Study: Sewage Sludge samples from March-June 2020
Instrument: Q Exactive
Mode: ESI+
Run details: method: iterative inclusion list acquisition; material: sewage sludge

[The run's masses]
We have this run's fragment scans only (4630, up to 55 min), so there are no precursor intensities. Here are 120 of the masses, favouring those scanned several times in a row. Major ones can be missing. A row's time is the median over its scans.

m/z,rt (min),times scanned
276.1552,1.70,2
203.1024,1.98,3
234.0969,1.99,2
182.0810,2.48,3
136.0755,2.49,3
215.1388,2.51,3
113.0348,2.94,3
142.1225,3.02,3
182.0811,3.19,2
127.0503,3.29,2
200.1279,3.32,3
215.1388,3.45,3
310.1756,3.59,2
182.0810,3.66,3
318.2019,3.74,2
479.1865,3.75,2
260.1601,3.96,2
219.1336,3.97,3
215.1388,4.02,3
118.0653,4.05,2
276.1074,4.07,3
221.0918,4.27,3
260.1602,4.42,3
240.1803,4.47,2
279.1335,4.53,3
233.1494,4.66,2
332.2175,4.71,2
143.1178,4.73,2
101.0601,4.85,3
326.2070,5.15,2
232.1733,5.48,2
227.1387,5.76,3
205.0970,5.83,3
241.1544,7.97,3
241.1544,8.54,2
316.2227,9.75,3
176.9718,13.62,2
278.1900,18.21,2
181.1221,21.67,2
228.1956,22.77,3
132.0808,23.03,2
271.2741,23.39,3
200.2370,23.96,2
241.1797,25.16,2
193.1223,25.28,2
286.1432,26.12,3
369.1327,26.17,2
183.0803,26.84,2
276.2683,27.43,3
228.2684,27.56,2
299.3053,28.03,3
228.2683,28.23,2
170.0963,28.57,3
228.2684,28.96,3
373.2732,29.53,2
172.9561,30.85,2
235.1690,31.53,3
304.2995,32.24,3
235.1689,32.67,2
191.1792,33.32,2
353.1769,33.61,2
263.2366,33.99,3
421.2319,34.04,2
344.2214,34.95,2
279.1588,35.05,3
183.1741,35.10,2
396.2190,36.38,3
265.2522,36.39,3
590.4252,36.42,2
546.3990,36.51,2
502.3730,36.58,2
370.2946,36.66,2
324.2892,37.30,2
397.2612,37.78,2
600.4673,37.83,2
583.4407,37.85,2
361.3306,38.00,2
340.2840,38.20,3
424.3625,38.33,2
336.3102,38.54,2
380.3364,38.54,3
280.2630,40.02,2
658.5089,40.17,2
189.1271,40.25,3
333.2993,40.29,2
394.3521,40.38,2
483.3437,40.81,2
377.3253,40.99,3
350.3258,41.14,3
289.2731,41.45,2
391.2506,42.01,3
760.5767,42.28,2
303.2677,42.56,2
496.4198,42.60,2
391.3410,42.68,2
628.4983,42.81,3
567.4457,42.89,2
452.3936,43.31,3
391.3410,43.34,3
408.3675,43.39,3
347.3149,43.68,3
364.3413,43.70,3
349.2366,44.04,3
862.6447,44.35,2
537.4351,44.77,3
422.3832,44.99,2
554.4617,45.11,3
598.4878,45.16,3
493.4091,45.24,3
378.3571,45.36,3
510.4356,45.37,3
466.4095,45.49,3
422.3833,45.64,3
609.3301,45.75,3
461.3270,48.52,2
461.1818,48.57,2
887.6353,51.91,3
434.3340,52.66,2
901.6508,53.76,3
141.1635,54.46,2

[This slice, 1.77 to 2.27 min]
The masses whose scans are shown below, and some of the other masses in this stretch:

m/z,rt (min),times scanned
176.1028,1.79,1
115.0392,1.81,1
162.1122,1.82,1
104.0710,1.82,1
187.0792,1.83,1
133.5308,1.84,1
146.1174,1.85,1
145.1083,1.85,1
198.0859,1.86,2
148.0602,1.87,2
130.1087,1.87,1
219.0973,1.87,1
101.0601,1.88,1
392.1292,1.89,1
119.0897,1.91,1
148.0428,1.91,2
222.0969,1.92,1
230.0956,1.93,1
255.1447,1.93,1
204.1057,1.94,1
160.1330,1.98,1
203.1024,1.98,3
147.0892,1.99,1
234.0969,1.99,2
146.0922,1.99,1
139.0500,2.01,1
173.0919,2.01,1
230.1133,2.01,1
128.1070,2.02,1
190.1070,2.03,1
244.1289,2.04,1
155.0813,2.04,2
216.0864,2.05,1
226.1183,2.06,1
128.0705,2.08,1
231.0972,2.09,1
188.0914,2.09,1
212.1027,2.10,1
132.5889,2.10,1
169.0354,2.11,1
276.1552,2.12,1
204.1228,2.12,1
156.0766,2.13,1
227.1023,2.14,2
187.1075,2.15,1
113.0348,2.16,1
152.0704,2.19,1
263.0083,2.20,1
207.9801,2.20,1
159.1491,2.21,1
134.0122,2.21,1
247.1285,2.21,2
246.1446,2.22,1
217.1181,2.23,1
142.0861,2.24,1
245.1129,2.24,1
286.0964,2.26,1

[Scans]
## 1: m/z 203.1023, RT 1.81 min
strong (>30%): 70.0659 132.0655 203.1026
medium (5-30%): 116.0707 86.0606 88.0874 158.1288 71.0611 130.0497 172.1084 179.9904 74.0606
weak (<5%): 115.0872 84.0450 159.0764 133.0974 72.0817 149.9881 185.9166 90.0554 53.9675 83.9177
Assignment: Likely formula C8H14N2O4 ([M+H]+, ion C8H15N2O4+). Class: Carboxylic acids and derivatives.
Candidates for C8H14N2O4 [M+H]+, with the chance of each: H-Ala-Hyp-OH, CC(N)C(=O)N1CC(O)CC1C(=O)O 0.46; something else 0.54
Assigned peaks: 70.0659: C4H8N+; 71.0611: C3H7N2+; 74.0606: C3H8NO+; 84.0450: C4H6NO+; 86.0606: C4H8NO+; 115.0872: C5H11N2O+ (loss of C3H4O3); 116.0707: C5H10NO2+ (loss of C3H5NO2); 130.0497: C5H8NO3+ (loss of C3H7NO); 132.0655: C5H10NO3+ (loss of C3H5NO); 133.0974: C5H13N2O2+ (loss of C3H2O2); 159.0764: C6H11N2O3+ (loss of C2H4O); 203.1026: precursor

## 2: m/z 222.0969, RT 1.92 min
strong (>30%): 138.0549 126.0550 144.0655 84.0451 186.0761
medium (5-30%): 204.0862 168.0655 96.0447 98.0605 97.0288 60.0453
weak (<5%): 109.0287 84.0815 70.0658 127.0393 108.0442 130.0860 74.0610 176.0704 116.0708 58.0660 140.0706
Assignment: C8H15NO6, seen as [M+H]+. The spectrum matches N-acetylglucosamine, CC(O)=NC1C(O)OC(CO)C(O)C1O (MSI level 2). Alternative with the same formula: N-Acetyl-D-Mannosamine (CC(=O)NC(C=O)C(O)C(O)C(O)CO). Compound class: Organic oxygen compounds / Organooxygen compounds.
Assigned peaks: 60.0453: C2H6NO+; 70.0658: C4H8N+; 84.0451: C4H6NO+; 96.0447: C5H6NO+; 97.0288: C5H5O2+; 98.0605: C5H8NO+; 108.0442: C6H6NO+; 109.0287: C6H5O2+; 116.0708: C5H10NO2+; 126.0550: C6H8NO2+; 127.0393: C6H7O3+; 138.0549: C7H8NO2+; 144.0655: C6H10NO3+ (loss of C2H6O3); 168.0655: C8H10NO3+ (loss of 3 H2O); 186.0761: C8H12NO4+ (loss of 2 H2O); 204.0862: C8H14NO5+ (loss of H2O)

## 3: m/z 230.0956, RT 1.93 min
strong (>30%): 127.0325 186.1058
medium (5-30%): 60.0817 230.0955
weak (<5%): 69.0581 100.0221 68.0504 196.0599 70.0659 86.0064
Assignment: Ergothioneine, C9H15N3O2S, [M+H]+, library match (level 2). SMILES [N+](C)(C)(C)C(Cc1c[nH]c(=S)[nH]1)C(=O)[O-] No standard was run, so an isomer is possible. Compound class: Carboxylic acids and derivatives.
Assigned peaks: 60.0817: C3H10N+ protonated trimethylamine; 68.0504: C4H6N+; 86.0064: C3H4NS+; 100.0221: C4H6NS+; 127.0325: C5H7N2S+; 186.1058: C8H16N3S+ (loss of CO2); 230.0955: precursor

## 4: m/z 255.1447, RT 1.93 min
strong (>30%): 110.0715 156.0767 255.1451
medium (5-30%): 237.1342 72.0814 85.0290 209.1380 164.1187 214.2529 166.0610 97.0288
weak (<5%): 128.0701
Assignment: Likely valylhistidine, CC(C)C(N)C(=O)NC(Cc1cnc[nH]1)C(=O)O or a close isomer (C11H18N4O3, [M+H]+). Class: Carboxylic acids and derivatives.
Assigned peaks: 72.0814: C4H10N+; 85.0290: C4H5O2+; 97.0288: C5H5O2+; 110.0715: C5H8N3+; 128.0701: C6H10NO2+; 156.0767: C6H10N3O2+ (loss of C5H9NO); 164.1187: C9H14N3+ (loss of C2H5NO3); 166.0610: C7H8N3O2+ (loss of C4H11NO); 255.1451: precursor

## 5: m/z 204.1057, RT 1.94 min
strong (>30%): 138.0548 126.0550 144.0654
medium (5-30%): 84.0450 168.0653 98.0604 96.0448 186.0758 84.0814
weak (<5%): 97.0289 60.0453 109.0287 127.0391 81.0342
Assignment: Tentatively Ser-Pro, NC(CO)C(=O)N1CCCC1C(=O)O or a related isomer (C8H14N2O4, [M+H]+). Class: Carboxylic acids and derivatives. The selected precursor is its M+1 isotope peak.

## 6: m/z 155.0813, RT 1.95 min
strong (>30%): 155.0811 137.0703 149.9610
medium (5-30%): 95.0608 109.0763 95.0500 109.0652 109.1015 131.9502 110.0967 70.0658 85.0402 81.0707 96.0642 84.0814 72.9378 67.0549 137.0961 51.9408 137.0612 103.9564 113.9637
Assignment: Likely formula C7H10N2O2 ([M+H]+, ion C7H11N2O2+).

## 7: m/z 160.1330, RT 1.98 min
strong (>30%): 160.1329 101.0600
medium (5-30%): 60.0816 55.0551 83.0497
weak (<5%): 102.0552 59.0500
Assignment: The ion is C8H18NO2+.
Assigned peaks: 55.0551: C4H7+; 60.0816: C3H10N+; 83.0497: C5H7O+; 101.0600: C5H9O2+ (loss of C3H9N); 102.0552: C4H8NO2+ (loss of C4H10); 160.1329: precursor

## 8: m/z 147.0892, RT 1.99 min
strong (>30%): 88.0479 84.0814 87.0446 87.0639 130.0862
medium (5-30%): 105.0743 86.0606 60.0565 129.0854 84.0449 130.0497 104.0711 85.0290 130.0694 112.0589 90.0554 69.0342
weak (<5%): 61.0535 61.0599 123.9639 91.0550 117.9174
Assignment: Fragments with one fitting formula: 130.0862 C6H12NO2+, 104.0711 C4H10NO2+, 90.0554 C3H8NO2+, 87.0446 C4H7O2+, 86.0606 C4H8NO+, 84.0814 C5H10N+. Commonly read as 84.0814 (lysine or pipecolate immonium), though other structures fit.

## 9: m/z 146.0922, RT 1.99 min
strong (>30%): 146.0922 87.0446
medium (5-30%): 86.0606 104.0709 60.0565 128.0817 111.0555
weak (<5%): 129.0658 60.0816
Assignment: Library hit: 4-guanidinobutanoic acid; C5H11N3O2; [M+H]+; NC(N)=NCCCC(=O)O. A positional isomer or stereoisomer could give the same spectrum. Class: Carboxylic acids and derivatives.
Assigned peaks: 86.0606: C4H8NO+ (loss of CH4N2O); 87.0446: C4H7O2+ (loss of CH5N3); 104.0709: C4H10NO2+ (loss of CH2N2); 111.0555: C5H7N2O+ (loss of H2O + NH3); 128.0817: C5H10N3O+ (loss of H2O); 129.0658: C5H9N2O2+ (loss of NH3); 146.0922: precursor

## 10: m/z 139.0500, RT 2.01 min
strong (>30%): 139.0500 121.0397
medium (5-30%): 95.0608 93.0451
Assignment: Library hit: Urocanic acid; C6H6N2O2; [M+H]+; OC(=O)C=Cc1c[nH]cn1. (Azoles).
Assigned peaks: 93.0451: C5H5N2+ (loss of CH2O2); 95.0608: C5H7N2+ (loss of CO2); 121.0397: C6H5N2O+ (loss of H2O); 139.0500: precursor

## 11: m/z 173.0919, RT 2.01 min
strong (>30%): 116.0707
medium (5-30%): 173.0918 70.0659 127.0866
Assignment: [M+H]+ of C7H12N2O3: Glycyl-L-proline, NCC(=O)N1CCCC1C(=O)O, or an isomer much like it. Class: Carboxylic acids and derivatives.
Assigned peaks: 70.0659: C4H8N+; 116.0707: C5H10NO2+ (loss of C2H3NO); 127.0866: C6H11N2O+ (loss of CH2O2); 173.0918: precursor

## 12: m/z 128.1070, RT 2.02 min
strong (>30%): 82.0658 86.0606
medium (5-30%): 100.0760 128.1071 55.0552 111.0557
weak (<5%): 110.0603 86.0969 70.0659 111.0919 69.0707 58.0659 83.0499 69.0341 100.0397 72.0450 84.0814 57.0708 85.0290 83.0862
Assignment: The ion is C7H14NO+.
Assigned peaks: 55.0552: C4H7+ (loss of C3H7NO); 82.0658: C5H8N+ (loss of C2H6O); 86.0606: C4H8NO+ (loss of C3H6); 86.0969: C5H12N+ (loss of C2H2O); 100.0760: C5H10NO+ (loss of C2H4); 128.1071: precursor

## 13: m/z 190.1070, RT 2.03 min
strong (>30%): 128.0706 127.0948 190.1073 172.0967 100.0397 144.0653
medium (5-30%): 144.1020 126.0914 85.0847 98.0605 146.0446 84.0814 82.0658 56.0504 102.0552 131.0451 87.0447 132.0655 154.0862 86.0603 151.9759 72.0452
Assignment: The ion is C8H16NO4+.
Assigned peaks: 56.0504: C3H6N+; 72.0452: C3H6NO+; 82.0658: C5H8N+; 84.0814: C5H10N+; 86.0603: C4H8NO+; 87.0447: C4H7O2+; 98.0605: C5H8NO+ (loss of C3H8O3); 100.0397: C4H6NO2+ (loss of C4H10O2); 102.0552: C4H8NO2+ (loss of C4H8O2); 126.0914: C7H12NO+ (loss of CH2O2 + H2O); 128.0706: C6H10NO2+ (loss of C2H6O2); 132.0655: C5H10NO3+ (loss of C3H6O); 144.0653: C6H10NO3+ (loss of C2H6O); 144.1020: C7H14NO2+ (loss of CH2O2); 146.0446: C5H8NO4+ (loss of C3H8); 154.0862: C8H12NO2+ (loss of 2 H2O); 172.0967: C8H14NO3+ (loss of H2O); 190.1073: precursor

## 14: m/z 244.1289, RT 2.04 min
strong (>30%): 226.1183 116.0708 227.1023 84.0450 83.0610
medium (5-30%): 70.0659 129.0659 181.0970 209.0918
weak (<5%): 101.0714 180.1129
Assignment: Tentatively glutaminylproline, NC(=O)CCC(N)C(=O)N1CCCC1C(=O)O or a related isomer (C10H17N3O4, [M+H]+). Class: Carboxylic acids and derivatives.
Assigned peaks: 70.0659: C4H8N+; 83.0610: C4H7N2+; 84.0450: C4H6NO+; 116.0708: C5H10NO2+; 129.0659: C5H9N2O2+; 181.0970: C9H13N2O2+ (loss of CH5NO2); 209.0918: C10H13N2O3+ (loss of H2O + NH3); 226.1183: C10H16N3O3+ (loss of H2O)

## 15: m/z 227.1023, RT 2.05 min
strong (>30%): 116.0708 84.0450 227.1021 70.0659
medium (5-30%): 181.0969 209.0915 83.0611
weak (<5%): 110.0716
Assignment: Neutral formula C10H14N2O4 ([M+H]+); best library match PyroGlu-Pro, SMILES O=C1CCC(C(=O)N2CCCC2C(=O)O)N1. Isomers are not excluded. Belongs to Carboxylic acids and derivatives.
Assigned peaks: 70.0659: C4H8N+ pyrrolinium (proline/pyrrolidine immonium); 84.0450: C4H6NO+; 116.0708: C5H10NO2+; 181.0969: C9H13N2O2+ (loss of CH2O2); 227.1021: precursor

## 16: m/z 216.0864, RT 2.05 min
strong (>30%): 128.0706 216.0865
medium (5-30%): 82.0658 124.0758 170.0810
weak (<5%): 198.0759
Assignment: The ion is C9H14NO5+. Class: Carboxylic acids and derivatives.
Assigned peaks: 82.0658: C5H8N+; 124.0758: C7H10NO+ (loss of C2H4O4); 128.0706: C6H10NO2+ (loss of C3H4O3); 170.0810: C8H12NO3+ (loss of CH2O2); 198.0759: C9H12NO4+ (loss of H2O); 216.0865: precursor

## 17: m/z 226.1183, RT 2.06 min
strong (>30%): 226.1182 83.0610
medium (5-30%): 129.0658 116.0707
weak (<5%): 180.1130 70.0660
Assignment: Comes out with scan 14, and the two masses fit one molecule, C10H17N3O4, as [M+H]+ there and [M+H-H2O]+ here. So this ion is probably C10H16N3O3+.
Assigned peaks: 83.0610: C4H7N2+; 116.0707: C5H10NO2+; 129.0658: C5H9N2O2+ (loss of C5H7NO); 180.1130: C9H14N3O+ (loss of CH2O2); 226.1182: precursor

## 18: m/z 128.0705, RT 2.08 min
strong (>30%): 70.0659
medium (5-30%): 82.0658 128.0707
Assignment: The ion is C6H10NO2+.
Assigned peaks: 70.0659: C4H8N+ (loss of C2H2O2); 82.0658: C5H8N+ (loss of CH2O2); 128.0707: precursor

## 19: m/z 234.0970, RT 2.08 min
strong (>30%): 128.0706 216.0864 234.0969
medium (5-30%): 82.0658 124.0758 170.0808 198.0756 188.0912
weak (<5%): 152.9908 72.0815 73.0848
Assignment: Likely formula C9H15NO6 ([M+H]+, ion C9H16NO6+). Class: Carboxylic acids and derivatives.
Candidates for C9H15NO6 [M+H]+, with the chance of each: 2-[(1-carboxy-2-methylpropyl)amino]butanedioic acid, CC(C)C(NC(CC(=O)O)C(=O)O)C(=O)O 0.35; 2-[[(1S)-1-carboxyethyl]amino]hexanedioic acid, CC(NC(CCCC(=O)O)C(=O)O)C(=O)O 0.08; something else 0.57
Assigned peaks: 82.0658: C5H8N+; 124.0758: C7H10NO+; 128.0706: C6H10NO2+; 170.0808: C8H12NO3+ (loss of CH2O2 + H2O); 216.0864: C9H14NO5+ (loss of H2O); 234.0969: precursor

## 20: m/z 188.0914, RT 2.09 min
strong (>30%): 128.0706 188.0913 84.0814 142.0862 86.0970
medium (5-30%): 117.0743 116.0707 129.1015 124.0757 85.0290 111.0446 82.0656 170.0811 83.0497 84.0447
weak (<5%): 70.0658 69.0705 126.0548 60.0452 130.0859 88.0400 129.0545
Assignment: The ion is C8H14NO4+.
Assigned peaks: 69.0705: C5H9+; 70.0658: C4H8N+; 82.0656: C5H8N+; 83.0497: C5H7O+; 84.0447: C4H6NO+; 84.0814: C5H10N+; 85.0290: C4H5O2+; 86.0970: C5H12N+; 111.0446: C6H7O2+ (loss of C2H7NO2); 116.0707: C5H10NO2+ (loss of C3H4O2); 124.0757: C7H10NO+ (loss of CH2O2 + H2O); 128.0706: C6H10NO2+ (loss of C2H4O2); 142.0862: C7H12NO2+ (loss of CH2O2); 170.0811: C8H12NO3+ (loss of H2O); 188.0913: precursor

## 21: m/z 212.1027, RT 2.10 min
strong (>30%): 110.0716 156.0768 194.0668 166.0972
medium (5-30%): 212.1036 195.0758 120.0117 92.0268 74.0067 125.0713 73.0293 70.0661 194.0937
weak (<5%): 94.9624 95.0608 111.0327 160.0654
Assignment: Likely formula C9H13N3O3 ([M+H]+, ion C9H14N3O3+). Class: Carboxylic acids and derivatives.
Assigned peaks: 70.0661: C4H8N+; 73.0293: C3H5O2+; 95.0608: C5H7N2+; 110.0716: C5H8N3+; 125.0713: C6H9N2O+ (loss of C3H5NO2); 156.0768: C6H10N3O2+ (loss of C3H4O); 166.0972: C8H12N3O+ (loss of CH2O2); 194.0937: C9H12N3O2+ (loss of H2O); 212.1036: precursor

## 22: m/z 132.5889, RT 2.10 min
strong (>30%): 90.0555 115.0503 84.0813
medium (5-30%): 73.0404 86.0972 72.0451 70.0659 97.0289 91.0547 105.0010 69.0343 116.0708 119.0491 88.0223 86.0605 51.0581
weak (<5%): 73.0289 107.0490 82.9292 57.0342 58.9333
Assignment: No confident match or formula.

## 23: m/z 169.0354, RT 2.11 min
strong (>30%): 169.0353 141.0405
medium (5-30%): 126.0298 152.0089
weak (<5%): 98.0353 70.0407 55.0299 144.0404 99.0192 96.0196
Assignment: Level 2: Uric acid | C5H4N4O3 | [M+H]+ | Oc1nc(O)c2nc(O)[nH]c2n1 No standard was run, so an isomer is possible. Class: Organoheterocyclic compounds / Imidazopyrimidines.
Assigned peaks: 55.0299: C2H3N2+; 96.0196: C3H2N3O+ (loss of C2H3NO2); 98.0353: C3H4N3O+ (loss of C2HNO2); 99.0192: C3H3N2O2+ (loss of C2H2N2O); 126.0298: C4H4N3O2+ (loss of HNCO); 141.0405: C4H5N4O2+ (loss of CO); 169.0353: precursor

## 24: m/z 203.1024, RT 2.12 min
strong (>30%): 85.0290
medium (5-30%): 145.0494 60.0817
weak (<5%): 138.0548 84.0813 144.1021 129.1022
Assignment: The ion is C8H15N2O4+.
Assigned peaks: 60.0817: C3H10N+; 85.0290: C4H5O2+; 145.0494: C6H9O4+ (loss of C2H6N2)

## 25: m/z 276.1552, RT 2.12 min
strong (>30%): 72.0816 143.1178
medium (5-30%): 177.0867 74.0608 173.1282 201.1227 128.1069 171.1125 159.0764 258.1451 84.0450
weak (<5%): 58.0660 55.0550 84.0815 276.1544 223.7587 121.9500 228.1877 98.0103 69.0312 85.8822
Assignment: Likely formula C11H21N3O5 ([M+H]+, ion C11H22N3O5+). Class: Carboxylic acids and derivatives.
Candidates for C11H21N3O5 [M+H]+, with the chance of each: Val-Thr-Gly, CC(C)C(N)C(=O)NC(C(=O)NCC(=O)O)C(C)O 0.44; something else 0.56
Assigned peaks: 55.0550: C4H7+; 58.0660: C3H8N+; 72.0816: C4H10N+; 74.0608: C3H8NO+; 84.0450: C4H6NO+; 84.0815: C5H10N+; 128.1069: C7H14NO+; 143.1178: C7H15N2O+; 159.0764: C6H11N2O3+; 171.1125: C8H15N2O2+; 173.1282: C8H17N2O2+; 177.0867: C6H13N2O4+ (loss of C5H9NO); 258.1451: C11H20N3O4+ (loss of H2O); 276.1544: precursor

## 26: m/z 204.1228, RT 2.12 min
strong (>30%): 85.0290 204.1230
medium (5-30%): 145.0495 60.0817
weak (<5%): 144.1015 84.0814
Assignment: The ion is C9H18NO4+. Class: Carboxylic acids and derivatives.
Assigned peaks: 60.0817: C3H10N+; 85.0290: C4H5O2+; 144.1015: C7H14NO2+ (loss of C2H4O2); 145.0495: C6H9O4+ (loss of C3H9N); 204.1230: precursor

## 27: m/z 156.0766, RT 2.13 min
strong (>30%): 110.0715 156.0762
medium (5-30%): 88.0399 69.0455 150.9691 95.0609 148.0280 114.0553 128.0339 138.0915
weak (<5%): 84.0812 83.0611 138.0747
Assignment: Likely formula C6H9N3O2 ([M+H]+, ion C6H10N3O2+). Class: Carboxylic acids and derivatives.
Candidates for C6H9N3O2 [M+H]+, with the chance of each: histidine, NC(Cc1c[nH]cn1)C(=O)O 0.38; something else 0.62
Assigned peaks: 69.0455: C3H5N2+ (loss of C3H5NO2); 83.0611: C4H7N2+ (loss of C2H3NO2); 84.0812: C5H10N+ (loss of CN2O2); 88.0399: C3H6NO2+ (loss of C3H4N2); 95.0609: C5H7N2+ (loss of CH3NO2); 110.0715: C5H8N3+ (loss of CH2O2); 114.0553: C5H8NO2+ (loss of CH2N2); 156.0762: precursor

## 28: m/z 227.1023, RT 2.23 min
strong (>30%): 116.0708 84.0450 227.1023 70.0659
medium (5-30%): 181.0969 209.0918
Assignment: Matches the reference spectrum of PyroGlu-Pro. Formula C10H14N2O4, ion [M+H]+, structure O=C1CCC(C(=O)N2CCCC2C(=O)O)N1. (Organic acids and derivatives > Carboxylic acids and derivatives).
Assigned peaks: 70.0659: C4H8N+ pyrrolinium (proline/pyrrolidine immonium); 84.0450: C4H6NO+; 116.0708: C5H10NO2+; 181.0969: C9H13N2O2+ (loss of CH2O2); 209.0918: C10H13N2O3+ (loss of H2O); 227.1023: precursor

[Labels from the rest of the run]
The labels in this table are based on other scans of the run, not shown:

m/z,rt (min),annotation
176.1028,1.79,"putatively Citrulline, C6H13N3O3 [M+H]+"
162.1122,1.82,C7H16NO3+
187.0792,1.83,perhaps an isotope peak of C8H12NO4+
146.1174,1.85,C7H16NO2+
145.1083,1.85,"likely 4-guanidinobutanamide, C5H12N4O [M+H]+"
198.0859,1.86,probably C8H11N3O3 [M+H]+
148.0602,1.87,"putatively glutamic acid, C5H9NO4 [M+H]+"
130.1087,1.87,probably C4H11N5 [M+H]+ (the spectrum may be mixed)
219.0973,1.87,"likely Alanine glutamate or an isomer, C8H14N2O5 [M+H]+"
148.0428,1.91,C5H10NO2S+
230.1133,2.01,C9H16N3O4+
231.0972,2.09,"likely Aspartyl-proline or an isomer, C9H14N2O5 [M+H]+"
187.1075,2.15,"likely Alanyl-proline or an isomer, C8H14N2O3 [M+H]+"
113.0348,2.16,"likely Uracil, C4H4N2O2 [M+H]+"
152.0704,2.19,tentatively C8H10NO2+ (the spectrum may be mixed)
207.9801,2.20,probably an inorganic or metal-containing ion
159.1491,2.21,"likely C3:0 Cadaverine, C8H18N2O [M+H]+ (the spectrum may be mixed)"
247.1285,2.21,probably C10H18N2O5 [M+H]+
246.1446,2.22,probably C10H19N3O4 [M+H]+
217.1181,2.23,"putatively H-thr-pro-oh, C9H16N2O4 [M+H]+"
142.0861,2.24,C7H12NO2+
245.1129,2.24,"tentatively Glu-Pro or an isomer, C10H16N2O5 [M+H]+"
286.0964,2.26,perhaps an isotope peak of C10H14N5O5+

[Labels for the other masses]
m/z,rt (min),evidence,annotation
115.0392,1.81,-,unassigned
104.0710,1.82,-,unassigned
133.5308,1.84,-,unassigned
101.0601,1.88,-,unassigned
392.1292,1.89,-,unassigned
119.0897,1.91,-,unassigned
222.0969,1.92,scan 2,"putatively N-acetylglucosamine or an isomer, C8H15NO6 [M+H]+"
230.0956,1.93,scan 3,"putatively Ergothioneine, C9H15N3O2S [M+H]+"
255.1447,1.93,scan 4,"likely valylhistidine or an isomer, C11H18N4O3 [M+H]+"
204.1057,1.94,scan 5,perhaps an isotope peak of C8H15N2O4+
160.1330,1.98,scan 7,C8H18NO2+
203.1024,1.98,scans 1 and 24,probably C8H14N2O4 [M+H]+
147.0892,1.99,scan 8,unassigned
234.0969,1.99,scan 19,probably C9H15NO6 [M+H]+
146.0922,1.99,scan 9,"putatively 4-guanidinobutanoic acid, C5H11N3O2 [M+H]+"
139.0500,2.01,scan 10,"putatively Urocanic acid, C6H6N2O2 [M+H]+"
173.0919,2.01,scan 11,"Glycyl-L-proline or an isomer, C7H12N2O3 [M+H]+"
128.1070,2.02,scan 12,C7H14NO+
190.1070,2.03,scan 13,C8H16NO4+
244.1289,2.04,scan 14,"tentatively glutaminylproline or an isomer, C10H17N3O4 [M+H]+"
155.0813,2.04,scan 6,probably C7H10N2O2 [M+H]+
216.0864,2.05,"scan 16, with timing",probably [M+H-H2O]+ of the molecule that gives 234.0969 (C9H15NO6)
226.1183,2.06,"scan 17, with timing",probably [M+H-H2O]+ of the molecule that gives 244.1289 (tentatively glutaminylproline or an isomer)
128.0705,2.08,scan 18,C6H10NO2+
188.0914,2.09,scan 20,C8H14NO4+
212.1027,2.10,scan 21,probably C9H13N3O3 [M+H]+
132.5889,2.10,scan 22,unassigned
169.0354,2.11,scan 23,"putatively Uric acid, C5H4N4O3 [M+H]+"
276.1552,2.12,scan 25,probably C11H21N3O5 [M+H]+
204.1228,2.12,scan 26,C9H18NO4+
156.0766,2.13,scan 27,probably C6H9N3O2 [M+H]+
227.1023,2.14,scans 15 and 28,"putatively PyroGlu-Pro, C10H14N2O4 [M+H]+"
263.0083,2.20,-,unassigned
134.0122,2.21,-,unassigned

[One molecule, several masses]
- At 1.99 min, 2 masses probably come from one molecule, C9H15NO6: 234.0969 [M+H]+ and 216.0864 [M+H-H2O]+.
- At 2.04 min, 2 masses probably come from one molecule, tentatively glutaminylproline or an isomer (C10H17N3O4): 244.1289 [M+H]+ and 226.1183 [M+H-H2O]+.